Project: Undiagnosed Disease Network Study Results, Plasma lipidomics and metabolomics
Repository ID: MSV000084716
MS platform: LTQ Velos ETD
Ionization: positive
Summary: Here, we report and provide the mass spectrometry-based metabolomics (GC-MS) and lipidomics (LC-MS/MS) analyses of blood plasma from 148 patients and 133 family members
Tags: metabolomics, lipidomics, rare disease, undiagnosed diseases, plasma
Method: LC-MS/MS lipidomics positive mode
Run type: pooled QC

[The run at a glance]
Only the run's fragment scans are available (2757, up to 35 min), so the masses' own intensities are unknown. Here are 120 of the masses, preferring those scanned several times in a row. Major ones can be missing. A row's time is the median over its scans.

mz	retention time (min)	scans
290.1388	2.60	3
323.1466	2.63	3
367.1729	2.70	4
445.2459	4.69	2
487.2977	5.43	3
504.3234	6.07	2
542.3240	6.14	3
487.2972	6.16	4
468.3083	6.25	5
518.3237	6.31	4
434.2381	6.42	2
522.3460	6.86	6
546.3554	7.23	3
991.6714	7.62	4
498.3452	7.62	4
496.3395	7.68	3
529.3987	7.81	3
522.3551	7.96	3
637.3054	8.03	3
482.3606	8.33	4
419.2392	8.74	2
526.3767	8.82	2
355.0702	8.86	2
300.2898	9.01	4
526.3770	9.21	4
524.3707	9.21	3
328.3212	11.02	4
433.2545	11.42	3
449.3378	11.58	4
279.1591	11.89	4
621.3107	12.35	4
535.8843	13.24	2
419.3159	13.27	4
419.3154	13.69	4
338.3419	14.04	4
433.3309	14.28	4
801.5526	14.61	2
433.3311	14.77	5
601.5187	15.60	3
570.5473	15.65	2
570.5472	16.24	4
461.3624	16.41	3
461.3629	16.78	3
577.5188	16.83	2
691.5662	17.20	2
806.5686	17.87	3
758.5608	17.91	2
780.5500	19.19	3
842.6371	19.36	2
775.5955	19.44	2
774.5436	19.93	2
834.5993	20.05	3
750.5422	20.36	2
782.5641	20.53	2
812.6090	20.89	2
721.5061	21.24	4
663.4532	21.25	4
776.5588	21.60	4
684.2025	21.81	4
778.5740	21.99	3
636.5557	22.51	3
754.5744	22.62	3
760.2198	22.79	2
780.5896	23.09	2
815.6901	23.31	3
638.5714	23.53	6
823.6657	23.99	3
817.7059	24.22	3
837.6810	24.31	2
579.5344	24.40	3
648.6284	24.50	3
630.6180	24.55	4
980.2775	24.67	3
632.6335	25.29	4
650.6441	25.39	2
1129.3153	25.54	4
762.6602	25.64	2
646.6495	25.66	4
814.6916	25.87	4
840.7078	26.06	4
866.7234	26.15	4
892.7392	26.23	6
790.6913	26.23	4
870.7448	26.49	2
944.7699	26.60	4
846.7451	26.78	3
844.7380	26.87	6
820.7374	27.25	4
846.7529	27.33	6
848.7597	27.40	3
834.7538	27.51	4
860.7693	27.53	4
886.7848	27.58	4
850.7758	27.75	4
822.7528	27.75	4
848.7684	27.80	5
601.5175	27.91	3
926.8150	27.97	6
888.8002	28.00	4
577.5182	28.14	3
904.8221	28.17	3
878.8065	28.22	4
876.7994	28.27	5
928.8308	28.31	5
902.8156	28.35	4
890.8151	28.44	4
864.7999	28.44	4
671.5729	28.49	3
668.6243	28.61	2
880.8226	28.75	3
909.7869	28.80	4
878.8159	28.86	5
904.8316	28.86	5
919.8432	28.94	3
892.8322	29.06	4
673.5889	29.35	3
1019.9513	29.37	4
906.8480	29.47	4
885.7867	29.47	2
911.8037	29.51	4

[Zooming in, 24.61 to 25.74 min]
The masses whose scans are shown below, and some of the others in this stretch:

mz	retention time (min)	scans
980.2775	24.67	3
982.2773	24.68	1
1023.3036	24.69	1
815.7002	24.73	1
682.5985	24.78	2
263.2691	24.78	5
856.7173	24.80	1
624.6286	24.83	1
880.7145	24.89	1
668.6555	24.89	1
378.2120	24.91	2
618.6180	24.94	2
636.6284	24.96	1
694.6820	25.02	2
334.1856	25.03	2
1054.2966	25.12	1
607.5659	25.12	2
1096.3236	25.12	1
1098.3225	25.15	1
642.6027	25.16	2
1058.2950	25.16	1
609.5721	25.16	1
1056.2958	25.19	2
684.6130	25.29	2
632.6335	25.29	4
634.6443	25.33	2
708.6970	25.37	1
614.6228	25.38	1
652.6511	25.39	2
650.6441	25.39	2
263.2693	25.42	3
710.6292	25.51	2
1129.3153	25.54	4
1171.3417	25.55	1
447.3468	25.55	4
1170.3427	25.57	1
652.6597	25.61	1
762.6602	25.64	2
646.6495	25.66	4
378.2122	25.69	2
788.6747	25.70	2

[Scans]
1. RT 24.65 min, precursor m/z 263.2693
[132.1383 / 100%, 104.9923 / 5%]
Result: Best ion formula, uncertain: C14H35N2O2+. Estimated probability 0.74.
Peak assignments: 132.1383 C7H18NO+

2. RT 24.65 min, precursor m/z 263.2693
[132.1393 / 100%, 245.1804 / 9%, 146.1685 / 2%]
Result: Best ion formula, uncertain: C14H35N2O2+. This scan alone may not settle the call. Estimated probability 0.73.
Peak assignments: 132.1393 C7H18NO+

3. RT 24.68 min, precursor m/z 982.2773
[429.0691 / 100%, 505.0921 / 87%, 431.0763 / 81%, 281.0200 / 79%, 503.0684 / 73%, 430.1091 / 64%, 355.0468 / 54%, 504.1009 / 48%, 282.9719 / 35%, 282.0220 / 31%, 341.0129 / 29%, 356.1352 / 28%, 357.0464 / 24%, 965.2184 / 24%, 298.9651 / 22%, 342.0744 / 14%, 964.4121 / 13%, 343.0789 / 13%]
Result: Best ion formula, uncertain: C43H52NO25+. This scan alone may not settle the call. Estimated probability 0.72.
Peak assignments: 505.0921 C30H17O8+ | 431.0763 C24H15O8+ | 430.1091 C18H22O12+• | 357.0464 C14H13O11+ | 356.1352 C16H22NO8+ | 342.0744 C18H14O7+• | 341.0129 C13H9O11+

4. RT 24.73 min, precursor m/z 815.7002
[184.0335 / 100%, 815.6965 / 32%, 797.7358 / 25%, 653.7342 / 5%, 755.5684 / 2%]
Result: Best ion formula, uncertain: C47H96N2O6P+. Some main peaks are unassigned, so the spectrum may be mixed.

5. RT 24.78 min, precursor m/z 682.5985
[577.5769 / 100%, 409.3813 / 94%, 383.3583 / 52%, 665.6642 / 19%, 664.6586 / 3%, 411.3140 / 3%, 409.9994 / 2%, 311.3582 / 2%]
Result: Best ion formula, uncertain: C41H80NO6+. This scan alone may not settle the call.

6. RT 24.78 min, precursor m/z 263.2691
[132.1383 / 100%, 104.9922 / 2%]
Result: Best ion formula, uncertain: C14H35N2O2+. Estimated probability 0.74.
Peak assignments: 132.1383 C7H18NO+

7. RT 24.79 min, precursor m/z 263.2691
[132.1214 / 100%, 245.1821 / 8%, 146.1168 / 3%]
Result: Best ion formula, uncertain: C14H35N2O2+. This scan alone may not settle the call. Some main peaks are unassigned, so the spectrum may be mixed.

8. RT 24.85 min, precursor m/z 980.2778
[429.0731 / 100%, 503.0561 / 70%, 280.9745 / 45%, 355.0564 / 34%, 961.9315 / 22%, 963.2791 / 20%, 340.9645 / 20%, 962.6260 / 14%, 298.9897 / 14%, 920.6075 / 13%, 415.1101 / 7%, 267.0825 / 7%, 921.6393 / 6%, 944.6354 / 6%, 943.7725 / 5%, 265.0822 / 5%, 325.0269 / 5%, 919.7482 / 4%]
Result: Ion C45H51NNaO22+, likely [M+Na]+ of C45H51NO22; structure open. This scan alone may not settle the call. Estimated probability 0.86.
Peak assignments: 963.2791 C45H50NNaO21+• | 355.0564 C20H12NaO5+

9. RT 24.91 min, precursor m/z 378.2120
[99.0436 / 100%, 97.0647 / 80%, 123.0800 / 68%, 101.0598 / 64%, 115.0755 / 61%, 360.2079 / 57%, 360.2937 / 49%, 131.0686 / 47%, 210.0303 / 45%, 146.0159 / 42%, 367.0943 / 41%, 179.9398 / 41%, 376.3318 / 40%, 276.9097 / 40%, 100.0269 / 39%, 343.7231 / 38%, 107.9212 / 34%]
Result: Best ion formula, uncertain: C17H32NO8+. This scan alone may not settle the call.

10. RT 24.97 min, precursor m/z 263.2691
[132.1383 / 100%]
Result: Best ion formula, uncertain: C14H35N2O2+. Estimated probability 0.74.
Peak assignments: 132.1383 C7H18NO+

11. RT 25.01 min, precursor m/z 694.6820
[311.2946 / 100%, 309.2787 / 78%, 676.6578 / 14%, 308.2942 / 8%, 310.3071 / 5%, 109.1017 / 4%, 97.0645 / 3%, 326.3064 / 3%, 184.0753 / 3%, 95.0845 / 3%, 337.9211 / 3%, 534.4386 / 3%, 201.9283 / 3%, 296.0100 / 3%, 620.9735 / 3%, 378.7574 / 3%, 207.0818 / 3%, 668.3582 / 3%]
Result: Candidate ion formulas, none certain: C43H88N3O3+, score 0.45. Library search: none.

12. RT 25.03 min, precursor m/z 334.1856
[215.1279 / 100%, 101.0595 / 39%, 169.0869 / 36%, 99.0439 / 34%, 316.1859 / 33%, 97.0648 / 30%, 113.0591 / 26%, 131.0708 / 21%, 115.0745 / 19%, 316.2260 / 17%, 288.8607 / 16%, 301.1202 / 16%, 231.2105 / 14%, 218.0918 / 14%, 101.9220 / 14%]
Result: Best ion formula, uncertain: C15H28NO7+. This spectrum alone may not be enough to confirm it. Estimated probability 0.82.
Peak assignments: 215.1279 C11H19O4+ | 169.0869 C9H13O3+ | 131.0708 C6H11O3+ | 115.0745 C6H11O2+ | 113.0591 C6H9O2+ | 101.0595 C5H9O2+ | 99.0439 C5H7O2+ | 97.0648 C6H9O+

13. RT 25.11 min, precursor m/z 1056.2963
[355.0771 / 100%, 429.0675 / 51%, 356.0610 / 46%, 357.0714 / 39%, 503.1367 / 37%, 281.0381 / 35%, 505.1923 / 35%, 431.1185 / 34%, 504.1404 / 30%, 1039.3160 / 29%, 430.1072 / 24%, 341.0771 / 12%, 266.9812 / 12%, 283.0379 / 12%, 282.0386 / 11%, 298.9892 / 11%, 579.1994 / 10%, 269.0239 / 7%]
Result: Likely siloxane background ion. This scan alone may not settle the call. Estimated probability 0.93.

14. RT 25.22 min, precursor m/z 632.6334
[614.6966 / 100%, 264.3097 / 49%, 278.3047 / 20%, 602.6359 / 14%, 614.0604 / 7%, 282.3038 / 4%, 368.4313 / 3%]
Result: Best ion formula, uncertain: C42H82NO2+. This scan alone may not settle the call. Some main peaks are unassigned, so the spectrum may be mixed.

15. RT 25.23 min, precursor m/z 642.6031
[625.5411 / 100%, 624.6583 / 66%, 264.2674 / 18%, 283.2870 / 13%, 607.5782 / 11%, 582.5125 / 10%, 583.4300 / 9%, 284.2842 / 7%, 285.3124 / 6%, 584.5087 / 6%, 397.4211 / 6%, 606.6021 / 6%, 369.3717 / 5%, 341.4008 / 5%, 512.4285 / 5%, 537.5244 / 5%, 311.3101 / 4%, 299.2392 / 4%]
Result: Best ion formula, uncertain: C39H80NO5+.

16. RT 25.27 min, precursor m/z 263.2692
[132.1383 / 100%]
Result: Best ion formula, uncertain: C14H35N2O2+. Estimated probability 0.74.
Peak assignments: 132.1383 C7H18NO+

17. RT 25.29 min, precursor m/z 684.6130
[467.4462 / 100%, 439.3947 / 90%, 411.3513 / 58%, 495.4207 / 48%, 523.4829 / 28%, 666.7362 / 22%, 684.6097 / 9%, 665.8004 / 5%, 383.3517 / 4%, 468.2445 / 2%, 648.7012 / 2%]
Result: Ion C41H82NO6+, likely [M+NH4]+ of C41H78O6; structure open.

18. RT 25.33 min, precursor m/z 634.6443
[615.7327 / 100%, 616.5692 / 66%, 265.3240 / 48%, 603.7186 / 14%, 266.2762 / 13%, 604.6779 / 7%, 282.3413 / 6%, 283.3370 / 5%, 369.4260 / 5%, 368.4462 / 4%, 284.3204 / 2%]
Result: Likely inorganic or metal-containing ion. This scan alone may not settle the call. Estimated probability 0.75.

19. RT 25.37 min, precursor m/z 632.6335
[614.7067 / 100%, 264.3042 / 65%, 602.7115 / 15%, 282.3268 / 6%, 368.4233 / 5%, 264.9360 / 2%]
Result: Likely inorganic or metal-containing ion. Estimated probability 0.80.

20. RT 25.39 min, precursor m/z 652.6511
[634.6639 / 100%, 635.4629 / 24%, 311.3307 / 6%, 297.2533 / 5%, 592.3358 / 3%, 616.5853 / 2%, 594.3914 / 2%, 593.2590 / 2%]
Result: Best ion formula, uncertain: C42H84NO3+. What was isolated is the M+2 isotope of that ion.

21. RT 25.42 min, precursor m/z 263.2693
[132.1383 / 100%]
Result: Best ion formula, uncertain: C14H35N2O2+. Estimated probability 0.74.
Peak assignments: 132.1383 C7H18NO+

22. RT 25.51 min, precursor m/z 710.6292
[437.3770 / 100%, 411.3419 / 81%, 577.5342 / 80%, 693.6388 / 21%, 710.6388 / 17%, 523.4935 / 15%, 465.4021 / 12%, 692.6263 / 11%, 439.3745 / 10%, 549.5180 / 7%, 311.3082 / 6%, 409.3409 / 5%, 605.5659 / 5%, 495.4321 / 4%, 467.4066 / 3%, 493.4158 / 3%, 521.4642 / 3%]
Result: Best ion formula, uncertain: C43H84NO6+. Some main peaks are unassigned, so the spectrum may be mixed.

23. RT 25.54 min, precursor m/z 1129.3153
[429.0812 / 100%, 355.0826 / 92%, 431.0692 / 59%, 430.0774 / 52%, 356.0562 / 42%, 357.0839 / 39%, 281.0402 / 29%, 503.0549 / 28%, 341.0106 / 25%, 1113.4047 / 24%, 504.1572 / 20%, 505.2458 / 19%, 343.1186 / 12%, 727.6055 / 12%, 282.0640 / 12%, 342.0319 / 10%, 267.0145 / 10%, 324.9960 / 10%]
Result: Likely siloxane background ion. This scan alone may not settle the call. Estimated probability 0.93.

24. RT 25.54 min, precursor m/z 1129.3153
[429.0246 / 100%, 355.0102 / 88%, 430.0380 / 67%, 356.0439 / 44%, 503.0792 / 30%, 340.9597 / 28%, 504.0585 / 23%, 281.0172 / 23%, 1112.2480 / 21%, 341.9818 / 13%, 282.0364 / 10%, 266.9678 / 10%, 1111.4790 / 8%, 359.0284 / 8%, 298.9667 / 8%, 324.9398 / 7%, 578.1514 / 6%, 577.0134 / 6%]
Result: Likely siloxane background ion. This scan alone may not settle the call. Estimated probability 0.93.

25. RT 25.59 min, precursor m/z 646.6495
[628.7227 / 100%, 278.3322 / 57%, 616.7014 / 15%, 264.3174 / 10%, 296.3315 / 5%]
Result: Composition C43H84NO2+; not identified further. This scan alone may not settle the call. Some main peaks are unassigned, so the spectrum may be mixed.

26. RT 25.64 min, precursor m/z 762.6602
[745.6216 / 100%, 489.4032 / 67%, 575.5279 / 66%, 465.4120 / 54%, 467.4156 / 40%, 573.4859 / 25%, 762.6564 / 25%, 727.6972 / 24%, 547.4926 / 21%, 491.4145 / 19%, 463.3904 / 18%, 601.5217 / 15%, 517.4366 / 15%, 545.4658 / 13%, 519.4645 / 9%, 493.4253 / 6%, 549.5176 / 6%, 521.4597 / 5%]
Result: Best ion formula, uncertain: C47H88NO6+. This scan alone may not settle the call.

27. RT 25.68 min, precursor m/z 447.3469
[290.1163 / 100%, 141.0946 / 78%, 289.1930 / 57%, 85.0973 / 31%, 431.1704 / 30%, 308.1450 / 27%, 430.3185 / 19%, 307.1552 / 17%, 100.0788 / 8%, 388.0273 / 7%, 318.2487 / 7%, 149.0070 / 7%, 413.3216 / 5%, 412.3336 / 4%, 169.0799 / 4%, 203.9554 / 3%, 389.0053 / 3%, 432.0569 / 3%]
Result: Best ion formula, uncertain: C28H47O4+. This scan alone may not settle the call. Some main peaks are unassigned, so the spectrum may be mixed.

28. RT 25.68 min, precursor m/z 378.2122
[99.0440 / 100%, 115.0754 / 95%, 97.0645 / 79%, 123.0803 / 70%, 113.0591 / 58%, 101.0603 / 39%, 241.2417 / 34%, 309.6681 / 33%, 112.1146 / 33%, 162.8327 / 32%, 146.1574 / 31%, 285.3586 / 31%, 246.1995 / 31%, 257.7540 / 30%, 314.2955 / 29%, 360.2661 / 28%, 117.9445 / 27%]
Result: Best ion formula, uncertain: C17H32NO8+. Estimated probability 0.66.
Peak assignments: 123.0803 C8H11O+ | 115.0754 C6H11O2+ | 113.0591 C6H9O2+ | 101.0603 C5H9O2+ | 99.0440 C5H7O2+ | 97.0645 C6H9O+

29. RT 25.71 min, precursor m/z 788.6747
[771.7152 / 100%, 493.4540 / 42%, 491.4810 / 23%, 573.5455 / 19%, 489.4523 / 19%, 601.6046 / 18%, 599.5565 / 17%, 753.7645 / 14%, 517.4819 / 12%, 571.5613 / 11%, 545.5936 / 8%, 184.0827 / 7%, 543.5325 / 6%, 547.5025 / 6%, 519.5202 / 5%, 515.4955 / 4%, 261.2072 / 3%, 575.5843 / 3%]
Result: Best ion formula, uncertain: C49H90NO6+. Some main peaks are unassigned, so the spectrum may be mixed.

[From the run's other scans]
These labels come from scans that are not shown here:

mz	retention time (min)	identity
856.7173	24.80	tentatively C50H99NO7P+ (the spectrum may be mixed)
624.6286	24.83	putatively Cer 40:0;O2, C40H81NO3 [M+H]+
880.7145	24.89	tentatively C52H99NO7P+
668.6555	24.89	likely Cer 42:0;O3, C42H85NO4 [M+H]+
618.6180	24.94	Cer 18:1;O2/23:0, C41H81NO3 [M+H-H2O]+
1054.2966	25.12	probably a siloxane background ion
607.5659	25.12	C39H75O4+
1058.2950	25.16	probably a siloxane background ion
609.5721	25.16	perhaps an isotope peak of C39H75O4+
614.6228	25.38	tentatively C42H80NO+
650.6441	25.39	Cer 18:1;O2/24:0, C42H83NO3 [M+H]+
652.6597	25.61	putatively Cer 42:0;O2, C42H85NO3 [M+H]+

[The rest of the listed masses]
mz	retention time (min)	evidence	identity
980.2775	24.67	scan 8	probably C45H51NO22 [M+Na]+
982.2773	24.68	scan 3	tentatively C43H52NO25+
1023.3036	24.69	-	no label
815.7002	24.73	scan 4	tentatively C47H96N2O6P+ (the spectrum may be mixed)
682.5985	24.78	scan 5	tentatively C41H80NO6+
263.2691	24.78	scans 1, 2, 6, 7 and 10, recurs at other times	tentatively C14H35N2O2+ (perhaps background, or a peak's tail)
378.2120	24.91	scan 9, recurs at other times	tentatively C17H32NO8+ (perhaps background, or a peak's tail)
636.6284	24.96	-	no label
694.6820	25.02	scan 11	no label
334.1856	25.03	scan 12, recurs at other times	tentatively C15H28NO7+ (perhaps background, or a peak's tail)
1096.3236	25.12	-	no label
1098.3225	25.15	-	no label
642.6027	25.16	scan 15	tentatively C39H80NO5+
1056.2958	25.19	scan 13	probably a siloxane background ion
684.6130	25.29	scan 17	probably C41H78O6 [M+NH4]+
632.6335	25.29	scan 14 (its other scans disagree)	tentatively C42H82NO2+ (the spectrum may be mixed)
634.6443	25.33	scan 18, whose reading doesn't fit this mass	no label
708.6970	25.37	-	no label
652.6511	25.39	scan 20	perhaps an isotope peak of C42H84NO3+
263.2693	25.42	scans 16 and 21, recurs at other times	tentatively C14H35N2O2+ (perhaps background, or a peak's tail)
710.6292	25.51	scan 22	tentatively C43H84NO6+ (the spectrum may be mixed)
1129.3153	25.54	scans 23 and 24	probably a siloxane background ion
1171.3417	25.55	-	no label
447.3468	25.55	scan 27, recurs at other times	tentatively C28H47O4+ (the spectrum may be mixed) (perhaps background, or a peak's tail)
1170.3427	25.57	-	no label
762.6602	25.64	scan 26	tentatively C47H88NO6+
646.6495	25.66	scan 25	probably C43H84NO2+ (the spectrum may be mixed)
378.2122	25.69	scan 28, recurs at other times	tentatively C17H32NO8+ (perhaps background, or a peak's tail)
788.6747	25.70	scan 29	tentatively C49H90NO6+ (the spectrum may be mixed)